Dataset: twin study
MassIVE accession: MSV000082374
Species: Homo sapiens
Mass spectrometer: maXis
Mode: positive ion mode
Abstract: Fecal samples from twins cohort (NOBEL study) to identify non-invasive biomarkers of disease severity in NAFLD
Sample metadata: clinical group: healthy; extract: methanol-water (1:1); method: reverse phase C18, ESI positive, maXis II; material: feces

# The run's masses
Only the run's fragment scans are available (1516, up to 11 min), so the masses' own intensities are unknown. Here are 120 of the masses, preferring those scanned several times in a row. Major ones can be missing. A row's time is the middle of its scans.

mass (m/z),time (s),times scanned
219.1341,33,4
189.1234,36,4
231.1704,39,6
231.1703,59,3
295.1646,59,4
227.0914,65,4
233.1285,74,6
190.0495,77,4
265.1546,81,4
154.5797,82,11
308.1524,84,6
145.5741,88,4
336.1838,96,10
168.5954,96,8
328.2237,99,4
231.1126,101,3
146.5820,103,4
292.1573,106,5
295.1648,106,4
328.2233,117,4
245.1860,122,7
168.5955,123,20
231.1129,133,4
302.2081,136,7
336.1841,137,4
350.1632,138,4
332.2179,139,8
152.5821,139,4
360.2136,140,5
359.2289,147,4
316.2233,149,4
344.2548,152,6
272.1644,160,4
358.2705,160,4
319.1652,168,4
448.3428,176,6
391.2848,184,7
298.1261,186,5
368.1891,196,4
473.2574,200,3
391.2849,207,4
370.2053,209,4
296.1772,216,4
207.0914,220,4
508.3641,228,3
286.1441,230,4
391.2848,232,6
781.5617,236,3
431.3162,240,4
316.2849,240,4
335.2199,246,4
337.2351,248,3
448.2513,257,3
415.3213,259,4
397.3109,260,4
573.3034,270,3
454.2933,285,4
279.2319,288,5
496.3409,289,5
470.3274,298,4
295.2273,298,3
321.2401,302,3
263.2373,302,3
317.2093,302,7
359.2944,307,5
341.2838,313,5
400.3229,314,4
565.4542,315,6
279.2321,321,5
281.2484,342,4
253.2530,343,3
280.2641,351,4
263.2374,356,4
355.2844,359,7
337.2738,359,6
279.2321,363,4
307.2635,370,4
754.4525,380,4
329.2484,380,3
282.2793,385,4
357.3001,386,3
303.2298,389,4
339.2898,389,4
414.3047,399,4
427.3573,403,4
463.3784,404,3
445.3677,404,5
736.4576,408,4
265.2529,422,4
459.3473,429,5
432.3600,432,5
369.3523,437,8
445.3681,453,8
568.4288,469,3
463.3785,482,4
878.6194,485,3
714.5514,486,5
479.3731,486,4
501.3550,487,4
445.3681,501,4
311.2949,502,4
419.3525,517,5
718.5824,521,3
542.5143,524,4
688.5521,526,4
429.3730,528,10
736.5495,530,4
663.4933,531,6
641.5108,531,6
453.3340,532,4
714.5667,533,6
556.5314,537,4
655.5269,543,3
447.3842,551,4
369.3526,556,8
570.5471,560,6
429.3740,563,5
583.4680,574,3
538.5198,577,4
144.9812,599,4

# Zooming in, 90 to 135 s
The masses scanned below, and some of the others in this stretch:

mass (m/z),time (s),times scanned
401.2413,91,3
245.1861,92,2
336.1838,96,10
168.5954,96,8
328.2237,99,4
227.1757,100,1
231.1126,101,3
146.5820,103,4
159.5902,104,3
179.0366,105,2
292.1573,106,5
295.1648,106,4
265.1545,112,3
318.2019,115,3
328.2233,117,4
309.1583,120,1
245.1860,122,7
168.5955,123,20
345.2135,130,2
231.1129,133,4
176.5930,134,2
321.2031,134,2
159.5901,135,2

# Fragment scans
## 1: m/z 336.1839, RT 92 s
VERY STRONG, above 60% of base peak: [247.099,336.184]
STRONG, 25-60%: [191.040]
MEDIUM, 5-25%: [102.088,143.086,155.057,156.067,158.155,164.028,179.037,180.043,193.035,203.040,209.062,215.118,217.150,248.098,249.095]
[M+H]+ of C18H26ClN3O; best candidate, uncertain: Hydroxychloroquine, CCN(CCO)CCCC(C)Nc1ccnc2cc(Cl)ccc12.

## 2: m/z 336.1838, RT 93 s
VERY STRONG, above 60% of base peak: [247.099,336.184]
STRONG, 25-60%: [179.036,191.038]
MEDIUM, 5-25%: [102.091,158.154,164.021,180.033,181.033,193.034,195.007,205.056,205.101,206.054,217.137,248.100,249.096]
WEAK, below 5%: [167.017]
[M+H]+ of C18H26ClN3O; best candidate, uncertain: Hydroxychloroquine, CCN(CCO)CCCC(C)Nc1ccnc2cc(Cl)ccc12. Confidence 0.54. Likely class: Quinolines and derivatives. This scan alone may not settle the call.
Chance of each structure for C18H26ClN3O [M+H]+:
  Hydroxychloroquine, CCN(CCO)CCCC(C)Nc1ccnc2cc(Cl)ccc12: 0.54
  other: 0.46
Peak assignments:
  m/z 336.184 C18H27ClN3O+ precursor
  m/z 247.099 C14H16ClN2+ (C4H11NO lost)
  m/z 179.036 C9H8ClN2+
  m/z 158.154 C9H20NO+
  m/z 102.091 C5H12NO+

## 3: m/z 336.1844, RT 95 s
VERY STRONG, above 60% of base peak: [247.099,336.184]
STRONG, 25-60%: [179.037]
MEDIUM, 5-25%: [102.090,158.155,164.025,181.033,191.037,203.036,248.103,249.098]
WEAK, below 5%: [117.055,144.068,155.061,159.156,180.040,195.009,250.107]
[M+H]+ of C18H26ClN3O; best candidate, uncertain: Hydroxychloroquine, CCN(CCO)CCCC(C)Nc1ccnc2cc(Cl)ccc12. Confidence 0.53. Likely class: Quinolines and derivatives. This scan alone may not settle the call.
Chance of each structure for C18H26ClN3O [M+H]+:
  Hydroxychloroquine, CCN(CCO)CCCC(C)Nc1ccnc2cc(Cl)ccc12: 0.53
  other: 0.47
Peak assignments:
  m/z 336.184 C18H27ClN3O+ precursor
  m/z 247.099 C14H16ClN2+ (C4H11NO lost)
  m/z 191.037 C10H8ClN2+
  m/z 179.037 C9H8ClN2+
  m/z 164.025 C9H7ClN+

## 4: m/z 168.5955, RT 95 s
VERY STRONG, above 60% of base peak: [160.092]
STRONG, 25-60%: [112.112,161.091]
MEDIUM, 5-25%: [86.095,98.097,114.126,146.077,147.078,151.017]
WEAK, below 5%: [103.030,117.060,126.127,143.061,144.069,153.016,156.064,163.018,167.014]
Unknown.

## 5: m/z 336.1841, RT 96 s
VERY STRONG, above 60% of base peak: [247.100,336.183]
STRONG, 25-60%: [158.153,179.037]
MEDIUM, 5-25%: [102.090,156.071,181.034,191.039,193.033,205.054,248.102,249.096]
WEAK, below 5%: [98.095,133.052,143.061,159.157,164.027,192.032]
[M+H]+ of C18H26ClN3O; best candidate, uncertain: Hydroxychloroquine, CCN(CCO)CCCC(C)Nc1ccnc2cc(Cl)ccc12. Confidence 0.54. Likely class: Quinolines and derivatives. This scan alone may not settle the call.
Chance of each structure for C18H26ClN3O [M+H]+:
  Hydroxychloroquine, CCN(CCO)CCCC(C)Nc1ccnc2cc(Cl)ccc12: 0.54
  other: 0.46
Peak assignments:
  m/z 336.183 C18H27ClN3O+ precursor
  m/z 247.100 C14H16ClN2+ (C4H11NO lost)
  m/z 192.032 C9H7ClN3+
  m/z 179.037 C9H8ClN2+
  m/z 158.153 C9H20NO+
  m/z 102.090 C5H12NO+

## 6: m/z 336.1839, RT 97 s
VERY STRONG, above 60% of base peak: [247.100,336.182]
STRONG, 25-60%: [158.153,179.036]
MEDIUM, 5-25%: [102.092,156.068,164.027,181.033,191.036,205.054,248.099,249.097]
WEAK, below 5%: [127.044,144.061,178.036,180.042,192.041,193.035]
The ion is C18H27ClN3O+. This scan alone may not settle the call.

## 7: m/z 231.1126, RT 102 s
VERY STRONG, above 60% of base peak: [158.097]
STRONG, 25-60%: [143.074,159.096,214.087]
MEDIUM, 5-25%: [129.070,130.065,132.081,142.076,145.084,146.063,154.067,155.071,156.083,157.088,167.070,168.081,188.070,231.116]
[M+H]+ of C13H14N2O2; best candidate, uncertain: Tetrahydroharman-3-carboxylic acid, CC1NC(C(=O)O)Cc2c1[nH]c1ccccc21. Confidence 0.68. Likely class: Harmala alkaloids. This scan alone may not settle the call.
Chance of each structure for C13H14N2O2 [M+H]+:
  Tetrahydroharman-3-carboxylic acid, CC1NC(C(=O)O)Cc2c1[nH]c1ccccc21: 0.68
  CC1c2c([nH]c3ccccc23)CNC1C(=O)O: 0.03
  other: 0.29
Peak assignments:
  m/z 188.070 C11H10NO2+ (C2H5N lost)
  m/z 168.081 C12H10N+ (CH5NO2 lost)
  m/z 158.097 C11H12N+ (C2H3NO2 lost)
  m/z 132.081 C9H10N+ (C4H5NO2 lost)
  m/z 130.065 C9H8N+
  m/z 129.070 C10H9+

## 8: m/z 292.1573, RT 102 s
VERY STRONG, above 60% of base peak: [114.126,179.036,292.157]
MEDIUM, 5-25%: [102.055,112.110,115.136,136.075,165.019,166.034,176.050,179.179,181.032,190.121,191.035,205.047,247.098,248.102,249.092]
C16H23ClN3+; most likely C16H22ClN3 as [M+H]+. No structure assigned. Confidence 0.89. Likely class: Quinolines and derivatives.
Chance of each structure for C16H22ClN3 [M+H]+:
  Desethylchloroquine, CCNCCCC(C)Nc1ccnc2cc(Cl)ccc12: 0.47
  CCNCCCC(C)Nc1ccnc2cccc(Cl)c12 (in silico): 0.03
  other: 0.50
Peak assignments:
  m/z 292.157 C16H23ClN3+ precursor
  m/z 247.098 C14H16ClN2+ (C2H7N lost)
  m/z 179.036 C9H8ClN2+
  m/z 114.126 C7H16N+

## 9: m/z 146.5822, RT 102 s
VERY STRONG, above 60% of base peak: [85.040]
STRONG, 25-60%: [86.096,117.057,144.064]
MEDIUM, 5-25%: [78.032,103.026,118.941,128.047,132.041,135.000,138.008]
No annotation.

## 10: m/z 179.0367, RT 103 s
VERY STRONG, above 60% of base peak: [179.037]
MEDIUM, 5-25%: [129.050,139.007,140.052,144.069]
Ion formula probably C9H8ClN2+. May be an in-source fragment.

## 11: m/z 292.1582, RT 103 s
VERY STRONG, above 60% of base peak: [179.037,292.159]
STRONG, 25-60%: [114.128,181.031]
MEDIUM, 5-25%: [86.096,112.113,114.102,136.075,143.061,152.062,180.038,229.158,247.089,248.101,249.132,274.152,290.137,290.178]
Small ions: 114.128 C7H16N+, 114.102 C5H12N3+, 86.096 C5H12N+.

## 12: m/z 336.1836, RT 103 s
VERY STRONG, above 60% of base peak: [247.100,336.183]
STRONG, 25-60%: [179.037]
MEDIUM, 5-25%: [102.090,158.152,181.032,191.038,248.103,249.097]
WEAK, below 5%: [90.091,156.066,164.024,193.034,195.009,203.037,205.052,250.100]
The ion is C18H27ClN3O+. This scan alone may not settle the call.

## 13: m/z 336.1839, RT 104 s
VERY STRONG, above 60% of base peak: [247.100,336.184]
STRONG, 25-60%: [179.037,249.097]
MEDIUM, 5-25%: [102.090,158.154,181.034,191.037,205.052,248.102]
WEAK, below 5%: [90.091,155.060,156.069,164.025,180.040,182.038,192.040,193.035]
C18H26ClN3O, seen as [M+H]+; assigned to Hydroxychloroquine, CCN(CCO)CCCC(C)Nc1ccnc2cc(Cl)ccc12.

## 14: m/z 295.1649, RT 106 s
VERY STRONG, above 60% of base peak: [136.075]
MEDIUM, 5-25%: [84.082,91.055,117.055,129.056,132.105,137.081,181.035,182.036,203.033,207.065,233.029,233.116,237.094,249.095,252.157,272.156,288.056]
[M+H]+ of C15H22N2O4; probably H-Tyr-Leu-OH, CC(C)CC(NC(=O)C(N)Cc1ccc(O)cc1)C(=O)O or a near isomer. Confidence 0.73. Likely class: Carboxylic acids and derivatives.
Chance of each structure for C15H22N2O4 [M+H]+:
  H-Tyr-Leu-OH, CC(C)CC(NC(=O)C(N)Cc1ccc(O)cc1)C(=O)O: 0.22
  H-Tyr-Ile-OH, CCC(C)C(NC(=O)C(N)Cc1ccc(O)cc1)C(=O)O: 0.07
  CCCCC(NC(=O)C(N)Cc1ccc(O)cc1)C(=O)O: 0.04
  other: 0.67
Peak assignments:
  m/z 233.116 C14H17O3+ (CH6N2O lost)
  m/z 207.065 C11H11O4+ (C4H12N2 lost)
  m/z 136.075 C8H10NO+
  m/z 117.055 C5H9O3+

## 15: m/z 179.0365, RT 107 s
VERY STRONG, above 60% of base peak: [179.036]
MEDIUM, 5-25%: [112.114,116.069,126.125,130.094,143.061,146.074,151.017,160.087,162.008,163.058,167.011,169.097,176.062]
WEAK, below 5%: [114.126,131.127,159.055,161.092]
Ion formula probably C9H8ClN2+. May be an in-source fragment.

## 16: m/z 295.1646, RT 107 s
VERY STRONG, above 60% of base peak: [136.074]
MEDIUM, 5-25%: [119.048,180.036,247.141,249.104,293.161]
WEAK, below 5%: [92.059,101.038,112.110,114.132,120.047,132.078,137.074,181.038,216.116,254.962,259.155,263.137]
The ion is C15H23N2O4+. This scan alone may not settle the call.

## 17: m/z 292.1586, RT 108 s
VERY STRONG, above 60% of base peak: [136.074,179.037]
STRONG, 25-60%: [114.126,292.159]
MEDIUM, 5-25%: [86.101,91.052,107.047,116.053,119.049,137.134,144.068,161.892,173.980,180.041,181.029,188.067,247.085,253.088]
Ion formula probably C16H23ClN3+. This scan alone may not settle the call. Some main peaks are unassigned, so the spectrum may be mixed.

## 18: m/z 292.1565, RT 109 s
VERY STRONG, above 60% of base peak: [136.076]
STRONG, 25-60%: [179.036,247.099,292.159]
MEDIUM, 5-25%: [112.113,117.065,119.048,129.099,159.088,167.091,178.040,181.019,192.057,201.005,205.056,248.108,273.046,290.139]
Unknown.

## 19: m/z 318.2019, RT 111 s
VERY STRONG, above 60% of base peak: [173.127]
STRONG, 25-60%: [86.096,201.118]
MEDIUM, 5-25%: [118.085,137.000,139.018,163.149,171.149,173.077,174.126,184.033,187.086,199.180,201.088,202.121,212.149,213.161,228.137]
C14H28N3O5+; most likely C14H27N3O5 as [M+H]+. No structure assigned. This scan alone may not settle the call. Confidence 0.73.
Chance of each structure for C14H27N3O5 [M+H]+:
  Ser-Ile-Val, CCC(C)C(NC(=O)C(N)CO)C(=O)NC(C(=O)O)C(C)C: 0.16
  Ser-Leu-Val, CC(C)CC(NC(=O)C(N)CO)C(=O)NC(C(=O)O)C(C)C: 0.07
  Leu-Ser-Val, CC(C)CC(N)C(=O)NC(CO)C(=O)NC(C(=O)O)C(C)C: 0.05
  other: 0.72
Peak assignments:
  m/z 199.180 C11H23N2O+
  m/z 187.086 C11H11N2O+
  m/z 174.126 C12H16N+
  m/z 173.127 C8H17N2O2+
  m/z 171.149 C9H19N2O+
  m/z 118.085 C5H12NO2+
  m/z 86.096 C5H12N+

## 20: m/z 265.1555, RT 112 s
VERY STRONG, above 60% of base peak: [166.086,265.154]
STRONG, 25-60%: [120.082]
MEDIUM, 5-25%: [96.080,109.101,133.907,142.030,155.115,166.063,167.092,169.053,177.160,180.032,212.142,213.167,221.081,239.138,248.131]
C14H21N2O3+; most likely C14H20N2O3 as [M+H]+. No structure assigned. This scan alone may not settle the call. Confidence 0.89.
Chance of each structure for C14H20N2O3 [M+H]+:
  2-(5-aminopentanoylamino)-3-phenylpropanoic acid, NCCCCC(=O)NC(Cc1ccccc1)C(=O)O: 0.11
  other: 0.89
Peak assignments:
  m/z 265.154 C14H21N2O3+ precursor
  m/z 239.138 C12H19N2O3+ (C2H2 lost)
  m/z 166.086 C9H12NO2+ (C5H9NO lost)
  m/z 109.101 C8H13+
  m/z 96.080 C6H10N+

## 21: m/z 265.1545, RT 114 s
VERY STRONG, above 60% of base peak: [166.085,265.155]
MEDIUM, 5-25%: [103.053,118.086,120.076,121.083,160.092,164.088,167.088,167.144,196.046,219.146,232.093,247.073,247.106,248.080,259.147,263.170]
C14H21N2O3+; most likely C14H20N2O3 as [M+H]+. No structure assigned.

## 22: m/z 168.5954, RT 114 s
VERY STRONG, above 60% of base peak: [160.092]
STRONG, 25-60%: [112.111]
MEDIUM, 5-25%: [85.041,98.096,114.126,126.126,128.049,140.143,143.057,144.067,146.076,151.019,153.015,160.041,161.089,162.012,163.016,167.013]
No confident match or formula.

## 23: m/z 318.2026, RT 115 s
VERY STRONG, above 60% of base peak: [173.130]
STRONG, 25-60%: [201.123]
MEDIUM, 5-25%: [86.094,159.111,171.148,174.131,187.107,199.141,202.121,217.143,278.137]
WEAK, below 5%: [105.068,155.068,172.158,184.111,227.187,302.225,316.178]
C14H28N3O5+; most likely C14H27N3O5 as [M+H]+. No structure assigned.

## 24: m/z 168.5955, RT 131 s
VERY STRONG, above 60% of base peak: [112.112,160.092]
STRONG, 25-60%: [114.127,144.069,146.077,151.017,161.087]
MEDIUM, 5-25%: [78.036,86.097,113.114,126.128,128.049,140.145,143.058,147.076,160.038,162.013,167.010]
Unknown.

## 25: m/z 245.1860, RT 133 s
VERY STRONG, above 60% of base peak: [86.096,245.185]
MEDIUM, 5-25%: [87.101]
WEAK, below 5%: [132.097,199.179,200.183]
C12H25N2O3+; most likely C12H24N2O3 as [M+H]+. No structure assigned. Confidence 0.99. Likely class: Carboxylic acids and derivatives.
Chance of each structure for C12H24N2O3 [M+H]+:
  Isoleucylisoleucine, CCC(C)C(N)C(=O)NC(C(=O)O)C(C)CC: 0.06
  Leucylleucine, CC(C)CC(N)C(=O)NC(CC(C)C)C(=O)O: 0.05
  H-Leu-Ile-OH, CCC(C)C(NC(=O)C(N)CC(C)C)C(=O)O: 0.05
  H-Ile-Leu-OH, CCC(C)C(N)C(=O)NC(CC(C)C)C(=O)O: 0.04
  other: 0.80
Peak assignments:
  m/z 245.185 C12H25N2O3+ precursor
  m/z 86.096 C5H12N+

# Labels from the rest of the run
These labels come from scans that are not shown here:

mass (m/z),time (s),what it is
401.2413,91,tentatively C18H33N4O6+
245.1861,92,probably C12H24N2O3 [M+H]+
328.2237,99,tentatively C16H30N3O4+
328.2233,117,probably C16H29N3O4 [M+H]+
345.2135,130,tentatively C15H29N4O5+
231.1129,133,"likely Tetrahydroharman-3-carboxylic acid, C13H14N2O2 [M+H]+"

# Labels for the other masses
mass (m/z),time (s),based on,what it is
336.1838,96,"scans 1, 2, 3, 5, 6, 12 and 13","likely Hydroxychloroquine, C18H26ClN3O [M+H]+"
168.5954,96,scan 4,unknown
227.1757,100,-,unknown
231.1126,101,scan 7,"tentatively Tetrahydroharman-3-carboxylic acid, C13H14N2O2 [M+H]+"
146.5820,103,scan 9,unknown
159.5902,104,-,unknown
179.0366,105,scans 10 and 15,tentatively C9H8ClN2+
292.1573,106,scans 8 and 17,probably C16H22ClN3 [M+H]+
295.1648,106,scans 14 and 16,"likely H-Tyr-Leu-OH or an isomer, C15H22N2O4 [M+H]+"
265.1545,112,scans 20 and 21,probably C14H20N2O3 [M+H]+
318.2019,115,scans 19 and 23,probably C14H27N3O5 [M+H]+
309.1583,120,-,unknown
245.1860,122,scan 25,probably C12H24N2O3 [M+H]+
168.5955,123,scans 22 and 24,unknown
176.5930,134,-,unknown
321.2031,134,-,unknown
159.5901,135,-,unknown